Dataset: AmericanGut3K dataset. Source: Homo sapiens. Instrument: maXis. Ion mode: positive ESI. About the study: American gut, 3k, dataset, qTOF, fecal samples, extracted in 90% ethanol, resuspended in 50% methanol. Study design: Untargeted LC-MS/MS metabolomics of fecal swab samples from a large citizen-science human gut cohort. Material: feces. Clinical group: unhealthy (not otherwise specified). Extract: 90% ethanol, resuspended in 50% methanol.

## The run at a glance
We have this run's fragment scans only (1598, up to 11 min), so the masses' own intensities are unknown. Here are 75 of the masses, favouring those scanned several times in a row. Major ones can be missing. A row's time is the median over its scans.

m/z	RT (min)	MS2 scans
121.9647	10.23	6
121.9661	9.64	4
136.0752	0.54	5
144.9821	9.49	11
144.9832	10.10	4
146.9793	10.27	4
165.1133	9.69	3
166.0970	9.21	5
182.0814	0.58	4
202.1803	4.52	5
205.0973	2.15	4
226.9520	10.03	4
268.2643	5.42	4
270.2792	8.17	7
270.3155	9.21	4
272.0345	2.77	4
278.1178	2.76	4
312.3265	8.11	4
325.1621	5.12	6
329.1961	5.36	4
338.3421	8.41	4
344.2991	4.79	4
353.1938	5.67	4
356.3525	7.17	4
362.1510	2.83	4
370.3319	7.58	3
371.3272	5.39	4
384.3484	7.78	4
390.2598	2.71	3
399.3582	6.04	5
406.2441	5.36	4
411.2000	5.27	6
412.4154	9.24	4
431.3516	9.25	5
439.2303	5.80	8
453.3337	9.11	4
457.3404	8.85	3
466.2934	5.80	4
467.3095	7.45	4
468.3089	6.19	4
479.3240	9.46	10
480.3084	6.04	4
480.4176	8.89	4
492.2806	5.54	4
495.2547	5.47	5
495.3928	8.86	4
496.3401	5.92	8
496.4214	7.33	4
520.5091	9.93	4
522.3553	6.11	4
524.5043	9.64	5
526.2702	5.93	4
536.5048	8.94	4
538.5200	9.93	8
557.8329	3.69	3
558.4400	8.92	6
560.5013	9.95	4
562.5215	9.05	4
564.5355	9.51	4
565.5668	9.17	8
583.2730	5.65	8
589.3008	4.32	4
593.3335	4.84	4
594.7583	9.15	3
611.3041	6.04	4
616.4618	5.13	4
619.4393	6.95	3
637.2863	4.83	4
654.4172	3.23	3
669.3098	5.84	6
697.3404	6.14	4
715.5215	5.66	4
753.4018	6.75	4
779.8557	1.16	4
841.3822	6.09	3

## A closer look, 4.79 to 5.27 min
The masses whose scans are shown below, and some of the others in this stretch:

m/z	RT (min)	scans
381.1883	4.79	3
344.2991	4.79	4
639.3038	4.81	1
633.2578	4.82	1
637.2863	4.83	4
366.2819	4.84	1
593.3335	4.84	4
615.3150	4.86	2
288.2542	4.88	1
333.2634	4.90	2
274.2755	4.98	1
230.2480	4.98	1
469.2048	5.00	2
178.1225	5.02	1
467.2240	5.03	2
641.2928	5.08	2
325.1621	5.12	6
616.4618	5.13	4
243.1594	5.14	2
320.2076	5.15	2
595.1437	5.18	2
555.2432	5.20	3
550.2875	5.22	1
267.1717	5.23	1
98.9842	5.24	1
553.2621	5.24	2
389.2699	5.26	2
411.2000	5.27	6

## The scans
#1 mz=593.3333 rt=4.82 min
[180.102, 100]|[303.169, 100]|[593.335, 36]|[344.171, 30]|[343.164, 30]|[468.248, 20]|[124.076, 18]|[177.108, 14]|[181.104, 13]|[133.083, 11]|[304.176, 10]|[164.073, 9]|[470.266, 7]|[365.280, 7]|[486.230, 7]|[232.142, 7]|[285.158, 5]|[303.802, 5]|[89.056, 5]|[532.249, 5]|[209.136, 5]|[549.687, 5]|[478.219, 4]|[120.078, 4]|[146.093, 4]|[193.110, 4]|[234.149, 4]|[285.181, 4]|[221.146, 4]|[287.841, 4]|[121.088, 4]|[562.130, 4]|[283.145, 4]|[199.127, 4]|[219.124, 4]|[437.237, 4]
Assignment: Ion C33H45N4O6+, likely [M+H]+ of C33H44N4O6; structure open. (p = 0.93). Likely class: Tetrapyrroles and derivatives.
Structure candidates for C33H44N4O6 [M+H]+, most likely first:
  Urobilinogen, CCC1=C(C)C(Cc2[nH]c(Cc3[nH]c(CC4NC(=O)C(C)=C4CC)c(C)c3CCC(=O)O)c(CCC(=O)O)c2C)NC1=O, p=0.47
  CCC1=C(C)C(Cc2[nH]c(Cc3[nH]c(CC4NC(=O)C(CC)=C4C)c(C)c3CCC(=O)O)c(CCC(=O)O)c2C)NC1=O, p=0.14
  none of these, p=0.39
Annotated peaks:
  593.335: precursor
  478.219: C28H32NO6+
  468.248: C26H34N3O5+
  365.280: C21H37N2O3+
  344.171: C19H24N2O4+•
  343.164: C19H23N2O4+
  304.176: C14H26NO6+
  303.169: C17H23N2O3+
  285.181: C14H25N2O4+
  285.158: C17H21N2O2+
  234.149: C14H20NO2+
  180.102: C10H14NO2+
  146.093: C5H12N3O2+
  124.076: C7H10NO+

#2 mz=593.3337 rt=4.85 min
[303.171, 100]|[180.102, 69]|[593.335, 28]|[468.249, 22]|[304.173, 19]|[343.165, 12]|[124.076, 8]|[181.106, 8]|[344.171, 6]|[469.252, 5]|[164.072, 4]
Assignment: Ion C33H45N4O6+, likely [M+H]+ of C33H44N4O6; structure open. (p = 0.99). Likely class: Tetrapyrroles and derivatives.
Structure candidates for C33H44N4O6 [M+H]+, most likely first:
  Urobilinogen, CCC1=C(C)C(Cc2[nH]c(Cc3[nH]c(CC4NC(=O)C(C)=C4CC)c(C)c3CCC(=O)O)c(CCC(=O)O)c2C)NC1=O, p=0.47
  CCC1=C(C)C(Cc2[nH]c(Cc3[nH]c(CC4NC(=O)C(CC)=C4C)c(C)c3CCC(=O)O)c(CCC(=O)O)c2C)NC1=O, p=0.14
  none of these, p=0.39
Annotated peaks:
  593.335: precursor
  468.249: C26H34N3O5+
  343.165: C19H23N2O4+
  303.171: C17H23N2O3+
  180.102: C10H14NO2+
  124.076: C7H10NO+

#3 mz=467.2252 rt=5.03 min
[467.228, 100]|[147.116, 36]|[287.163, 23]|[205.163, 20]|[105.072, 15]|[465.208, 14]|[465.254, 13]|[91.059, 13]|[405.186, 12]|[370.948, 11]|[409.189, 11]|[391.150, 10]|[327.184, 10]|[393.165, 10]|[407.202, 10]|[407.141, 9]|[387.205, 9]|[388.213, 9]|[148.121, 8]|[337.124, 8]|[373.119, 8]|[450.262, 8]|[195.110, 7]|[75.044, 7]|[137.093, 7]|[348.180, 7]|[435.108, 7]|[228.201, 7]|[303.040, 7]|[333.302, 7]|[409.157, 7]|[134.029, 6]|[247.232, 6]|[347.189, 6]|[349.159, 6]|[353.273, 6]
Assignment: Losses from the precursor: C2H4O2 to 407.202, C6H12O6 to 287.163. Low-mass fragments fit 147.116 C11H15+, 75.044 C3H7O2+. No confident formula. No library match.

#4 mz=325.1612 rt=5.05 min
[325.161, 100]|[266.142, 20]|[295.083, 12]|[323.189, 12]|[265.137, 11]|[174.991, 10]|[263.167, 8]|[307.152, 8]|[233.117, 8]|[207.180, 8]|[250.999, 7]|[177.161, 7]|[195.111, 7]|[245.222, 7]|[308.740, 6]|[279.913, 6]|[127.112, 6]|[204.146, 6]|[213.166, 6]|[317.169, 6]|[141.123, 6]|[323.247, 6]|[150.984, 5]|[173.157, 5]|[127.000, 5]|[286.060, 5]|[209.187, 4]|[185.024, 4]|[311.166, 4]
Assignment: Best ion formula, uncertain: C15H26NaO6+. This scan alone may not settle the call.

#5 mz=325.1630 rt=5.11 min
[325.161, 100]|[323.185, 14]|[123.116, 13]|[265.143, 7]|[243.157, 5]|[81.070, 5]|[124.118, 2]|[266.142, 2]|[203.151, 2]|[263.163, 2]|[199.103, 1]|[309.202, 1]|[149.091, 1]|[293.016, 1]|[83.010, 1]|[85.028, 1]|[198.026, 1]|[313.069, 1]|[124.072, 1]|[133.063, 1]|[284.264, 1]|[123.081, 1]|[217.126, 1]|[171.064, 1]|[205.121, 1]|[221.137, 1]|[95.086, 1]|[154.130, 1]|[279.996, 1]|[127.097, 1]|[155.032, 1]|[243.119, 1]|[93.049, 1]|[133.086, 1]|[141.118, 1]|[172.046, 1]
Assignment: Best ion formula, uncertain: C15H26NaO6+. This scan alone may not settle the call. (p = 0.79).
Annotated peaks:
  325.161: precursor
  265.143: C15H21O4+
  243.157: C11H24NaO4+
  243.119: C10H20NaO5+
  221.137: C10H21O5+
  205.121: C13H17O2+
  171.064: C8H11O4+
  155.032: C5H8NaO4+
  123.116: C9H15+
  95.086: C7H11+
  85.028: C4H5O2+
  83.010: C2H4NaO2+
  81.070: C6H9+

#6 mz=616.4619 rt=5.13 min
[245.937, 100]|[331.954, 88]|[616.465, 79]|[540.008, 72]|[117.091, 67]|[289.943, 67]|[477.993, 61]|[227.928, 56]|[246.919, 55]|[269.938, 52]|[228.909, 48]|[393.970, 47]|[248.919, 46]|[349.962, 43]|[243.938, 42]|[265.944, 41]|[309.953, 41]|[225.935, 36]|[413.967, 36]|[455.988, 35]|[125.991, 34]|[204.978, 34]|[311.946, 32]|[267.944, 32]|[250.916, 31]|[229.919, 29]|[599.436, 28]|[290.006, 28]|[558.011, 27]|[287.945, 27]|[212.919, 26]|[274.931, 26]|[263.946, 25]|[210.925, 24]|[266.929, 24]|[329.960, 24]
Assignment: Best ion formula, uncertain: C30H66NO11+. This scan alone may not settle the call. Much of the strong signal is not assigned to this ion.

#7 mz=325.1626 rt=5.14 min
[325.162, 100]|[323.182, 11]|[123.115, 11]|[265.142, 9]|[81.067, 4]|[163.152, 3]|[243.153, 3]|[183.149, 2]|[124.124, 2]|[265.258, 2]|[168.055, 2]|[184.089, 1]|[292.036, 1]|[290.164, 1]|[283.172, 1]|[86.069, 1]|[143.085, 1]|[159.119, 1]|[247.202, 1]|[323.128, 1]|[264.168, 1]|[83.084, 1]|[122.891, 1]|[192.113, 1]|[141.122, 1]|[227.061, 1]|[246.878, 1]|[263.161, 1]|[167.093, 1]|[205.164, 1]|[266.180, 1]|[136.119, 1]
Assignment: Best ion formula, uncertain: C15H26NaO6+. This scan alone may not settle the call.

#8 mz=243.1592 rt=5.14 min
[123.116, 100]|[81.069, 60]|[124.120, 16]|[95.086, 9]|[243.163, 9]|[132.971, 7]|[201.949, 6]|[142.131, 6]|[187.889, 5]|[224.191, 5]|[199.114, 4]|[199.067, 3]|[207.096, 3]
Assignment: Ion C13H23O4+, likely [M+H]+ of C13H22O4; structure open. This scan alone may not settle the call. (p = 0.88).
Annotated peaks:
  123.116: C9H15+
  95.086: C7H11+
  81.069: C6H9+

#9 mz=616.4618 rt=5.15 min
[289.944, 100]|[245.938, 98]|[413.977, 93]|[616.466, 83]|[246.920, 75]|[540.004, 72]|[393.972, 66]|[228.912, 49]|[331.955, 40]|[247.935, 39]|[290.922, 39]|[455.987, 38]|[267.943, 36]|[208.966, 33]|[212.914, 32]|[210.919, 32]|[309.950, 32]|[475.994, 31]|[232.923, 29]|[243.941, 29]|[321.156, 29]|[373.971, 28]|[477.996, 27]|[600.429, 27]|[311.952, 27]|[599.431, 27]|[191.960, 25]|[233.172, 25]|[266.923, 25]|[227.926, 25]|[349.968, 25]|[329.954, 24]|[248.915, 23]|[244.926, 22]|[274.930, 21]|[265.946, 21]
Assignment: Best ion formula, uncertain: C30H66NO11+. This scan alone may not settle the call. Much of the strong signal is not assigned to this ion.

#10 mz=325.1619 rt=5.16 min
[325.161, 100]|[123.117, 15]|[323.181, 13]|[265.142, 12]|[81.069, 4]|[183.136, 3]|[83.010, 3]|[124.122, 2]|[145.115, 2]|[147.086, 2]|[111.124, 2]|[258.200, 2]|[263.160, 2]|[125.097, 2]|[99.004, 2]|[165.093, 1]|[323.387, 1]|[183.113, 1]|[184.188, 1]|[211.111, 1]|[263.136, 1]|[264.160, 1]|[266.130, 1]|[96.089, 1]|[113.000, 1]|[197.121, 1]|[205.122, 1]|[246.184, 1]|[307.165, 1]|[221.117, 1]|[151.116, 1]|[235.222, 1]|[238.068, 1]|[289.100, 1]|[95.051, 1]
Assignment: Best ion formula, uncertain: C15H26NaO6+. This scan alone may not settle the call. (p = 0.79).
Annotated peaks:
  325.161: precursor
  263.160: C14H24NaO3+
  221.117: C13H17O3+
  205.122: C13H17O2+
  183.136: C9H20NaO2+
  123.117: C9H15+
  83.010: C2H4NaO2+
  81.069: C6H9+

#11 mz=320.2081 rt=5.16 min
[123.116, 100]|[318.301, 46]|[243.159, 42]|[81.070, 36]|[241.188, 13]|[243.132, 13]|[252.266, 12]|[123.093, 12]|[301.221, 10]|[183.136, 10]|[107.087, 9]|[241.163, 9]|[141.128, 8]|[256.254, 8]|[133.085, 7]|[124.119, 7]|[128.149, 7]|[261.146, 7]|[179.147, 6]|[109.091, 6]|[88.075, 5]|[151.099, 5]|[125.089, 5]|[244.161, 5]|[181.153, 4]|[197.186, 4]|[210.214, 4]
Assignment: Best ion formula, uncertain: C15H30NO6+. This scan alone may not settle the call. (p = 0.70).
Annotated peaks:
  243.159: C13H23O4+
  183.136: C11H19O2+
  141.128: C9H17O+
  123.116: C9H15+
  81.070: C6H9+

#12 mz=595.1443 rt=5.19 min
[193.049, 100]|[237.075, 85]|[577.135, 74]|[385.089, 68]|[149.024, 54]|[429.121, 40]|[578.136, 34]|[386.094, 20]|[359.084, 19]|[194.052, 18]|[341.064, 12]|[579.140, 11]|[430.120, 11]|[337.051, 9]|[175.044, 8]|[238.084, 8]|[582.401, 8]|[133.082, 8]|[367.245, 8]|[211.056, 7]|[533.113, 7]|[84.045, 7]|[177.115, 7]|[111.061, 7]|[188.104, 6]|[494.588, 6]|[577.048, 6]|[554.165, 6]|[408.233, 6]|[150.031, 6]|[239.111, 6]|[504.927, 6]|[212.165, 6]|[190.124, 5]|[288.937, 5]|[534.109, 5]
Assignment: Tentatively O=C(O)c1ccc(C(=O)OCCOC(=O)c2ccc(C(=O)OCCOC(=O)c3ccc(C(=O)OCCO)cc3)cc2)cc1 (C30H26O13, [M+H]+). (p = 0.58).
Structure candidates for C30H26O13 [M+H]+, most likely first:
  O=C(O)c1ccc(C(=O)OCCOC(=O)c2ccc(C(=O)OCCOC(=O)c3ccc(C(=O)OCCO)cc3)cc2)cc1, p=0.58
  none of these, p=0.42
Annotated peaks:
  577.135: C30H25O12+
  430.120: C29H18O4+•
  385.089: C20H17O8+
  341.064: C18H13O7+
  237.075: C12H13O5+
  193.049: C10H9O4+
  149.024: C8H5O3+

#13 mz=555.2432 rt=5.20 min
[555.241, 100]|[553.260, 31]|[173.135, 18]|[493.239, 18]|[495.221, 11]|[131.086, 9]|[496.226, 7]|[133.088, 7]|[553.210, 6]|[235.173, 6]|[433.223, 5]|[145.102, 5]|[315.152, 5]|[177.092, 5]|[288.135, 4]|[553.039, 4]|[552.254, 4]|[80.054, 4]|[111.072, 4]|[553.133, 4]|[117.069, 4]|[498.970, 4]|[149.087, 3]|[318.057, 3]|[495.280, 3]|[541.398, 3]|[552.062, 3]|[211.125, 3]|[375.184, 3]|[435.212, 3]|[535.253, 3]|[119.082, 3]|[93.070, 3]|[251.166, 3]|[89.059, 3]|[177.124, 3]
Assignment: Best ion formula, uncertain: C25H40NaO12+. This scan alone may not settle the call.

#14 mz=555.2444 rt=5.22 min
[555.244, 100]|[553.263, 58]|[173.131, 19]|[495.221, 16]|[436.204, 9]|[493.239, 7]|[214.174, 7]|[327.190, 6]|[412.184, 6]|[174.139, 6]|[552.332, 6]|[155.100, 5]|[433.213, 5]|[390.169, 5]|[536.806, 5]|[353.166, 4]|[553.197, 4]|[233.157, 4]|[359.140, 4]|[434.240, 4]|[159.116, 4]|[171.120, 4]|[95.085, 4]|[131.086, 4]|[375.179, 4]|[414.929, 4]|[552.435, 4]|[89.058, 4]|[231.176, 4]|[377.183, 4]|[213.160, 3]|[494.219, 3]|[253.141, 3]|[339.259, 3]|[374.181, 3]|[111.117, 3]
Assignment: Best ion formula, uncertain: C25H40NaO12+. This scan alone may not settle the call. (p = 0.68).
Annotated peaks:
  555.244: precursor
  493.239: C24H38NaO9+
  436.204: C21H33NaO8+•
  375.179: C19H28NaO6+
  327.190: C19H28NaO3+
  253.141: C12H22NaO4+
  174.139: C13H18+•
  173.131: C13H17+
  159.116: C12H15+
  131.086: C10H11+
  111.117: C8H15+
  95.085: C7H11+
  89.058: C4H9O2+

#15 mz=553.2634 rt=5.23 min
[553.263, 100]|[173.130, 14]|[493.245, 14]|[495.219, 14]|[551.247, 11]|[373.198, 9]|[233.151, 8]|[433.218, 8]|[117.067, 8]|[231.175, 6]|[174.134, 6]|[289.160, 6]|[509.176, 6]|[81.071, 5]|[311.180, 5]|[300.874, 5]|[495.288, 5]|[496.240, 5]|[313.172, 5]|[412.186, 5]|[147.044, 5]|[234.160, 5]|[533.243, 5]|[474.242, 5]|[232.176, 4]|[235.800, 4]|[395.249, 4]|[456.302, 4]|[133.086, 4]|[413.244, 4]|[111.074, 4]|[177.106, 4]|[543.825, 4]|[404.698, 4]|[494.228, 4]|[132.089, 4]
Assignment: Best ion formula, uncertain: C26H42NaO11+. This scan alone may not settle the call. (p = 0.85).
Annotated peaks:
  553.263: precursor
  493.245: C26H37O9+
  433.218: C22H34NaO7+
  412.186: C24H28O6+•
  373.198: C20H30NaO5+
  289.160: C21H21O+
  233.151: C13H22NaO2+
  231.175: C16H23O+
  147.044: C9H7O2+
  81.071: C6H9+

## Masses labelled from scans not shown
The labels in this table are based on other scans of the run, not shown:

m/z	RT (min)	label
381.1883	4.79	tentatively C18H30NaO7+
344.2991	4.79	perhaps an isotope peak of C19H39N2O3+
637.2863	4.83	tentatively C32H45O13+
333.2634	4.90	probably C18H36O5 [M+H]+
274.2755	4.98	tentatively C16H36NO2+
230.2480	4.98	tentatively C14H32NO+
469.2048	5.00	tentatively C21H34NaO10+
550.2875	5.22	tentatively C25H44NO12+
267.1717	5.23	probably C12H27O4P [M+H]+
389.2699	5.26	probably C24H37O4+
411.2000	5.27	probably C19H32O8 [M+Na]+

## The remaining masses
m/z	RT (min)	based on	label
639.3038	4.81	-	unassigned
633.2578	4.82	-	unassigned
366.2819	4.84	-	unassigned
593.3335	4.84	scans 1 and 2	probably C33H44N4O6 [M+H]+
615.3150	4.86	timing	probably [M+Na]+ of the molecule that gives 593.3335 (C33H44N4O6)
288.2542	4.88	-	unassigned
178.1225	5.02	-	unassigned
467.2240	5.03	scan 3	unassigned
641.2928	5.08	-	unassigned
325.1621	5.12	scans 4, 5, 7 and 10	tentatively C15H26NaO6+
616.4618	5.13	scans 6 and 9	tentatively C30H66NO11+ (the spectrum may be mixed)
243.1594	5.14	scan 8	probably C13H22O4 [M+H]+
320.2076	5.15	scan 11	tentatively C15H30NO6+
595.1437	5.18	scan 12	tentatively O=C(O)c1ccc(C(=O)OCCOC(=O)c2ccc(C(=O)OCCOC(=O)c3ccc(C(=O)OCCO)cc3)cc2)cc1, C30H26O13 [M+H]+, usually a lab contaminant
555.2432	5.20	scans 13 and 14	tentatively C25H40NaO12+
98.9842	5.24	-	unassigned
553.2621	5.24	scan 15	tentatively C26H42NaO11+

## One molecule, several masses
- At 4.84 min, 2 masses probably come from one molecule, C33H44N4O6: 593.3335 [M+H]+ and 615.3150 [M+Na]+.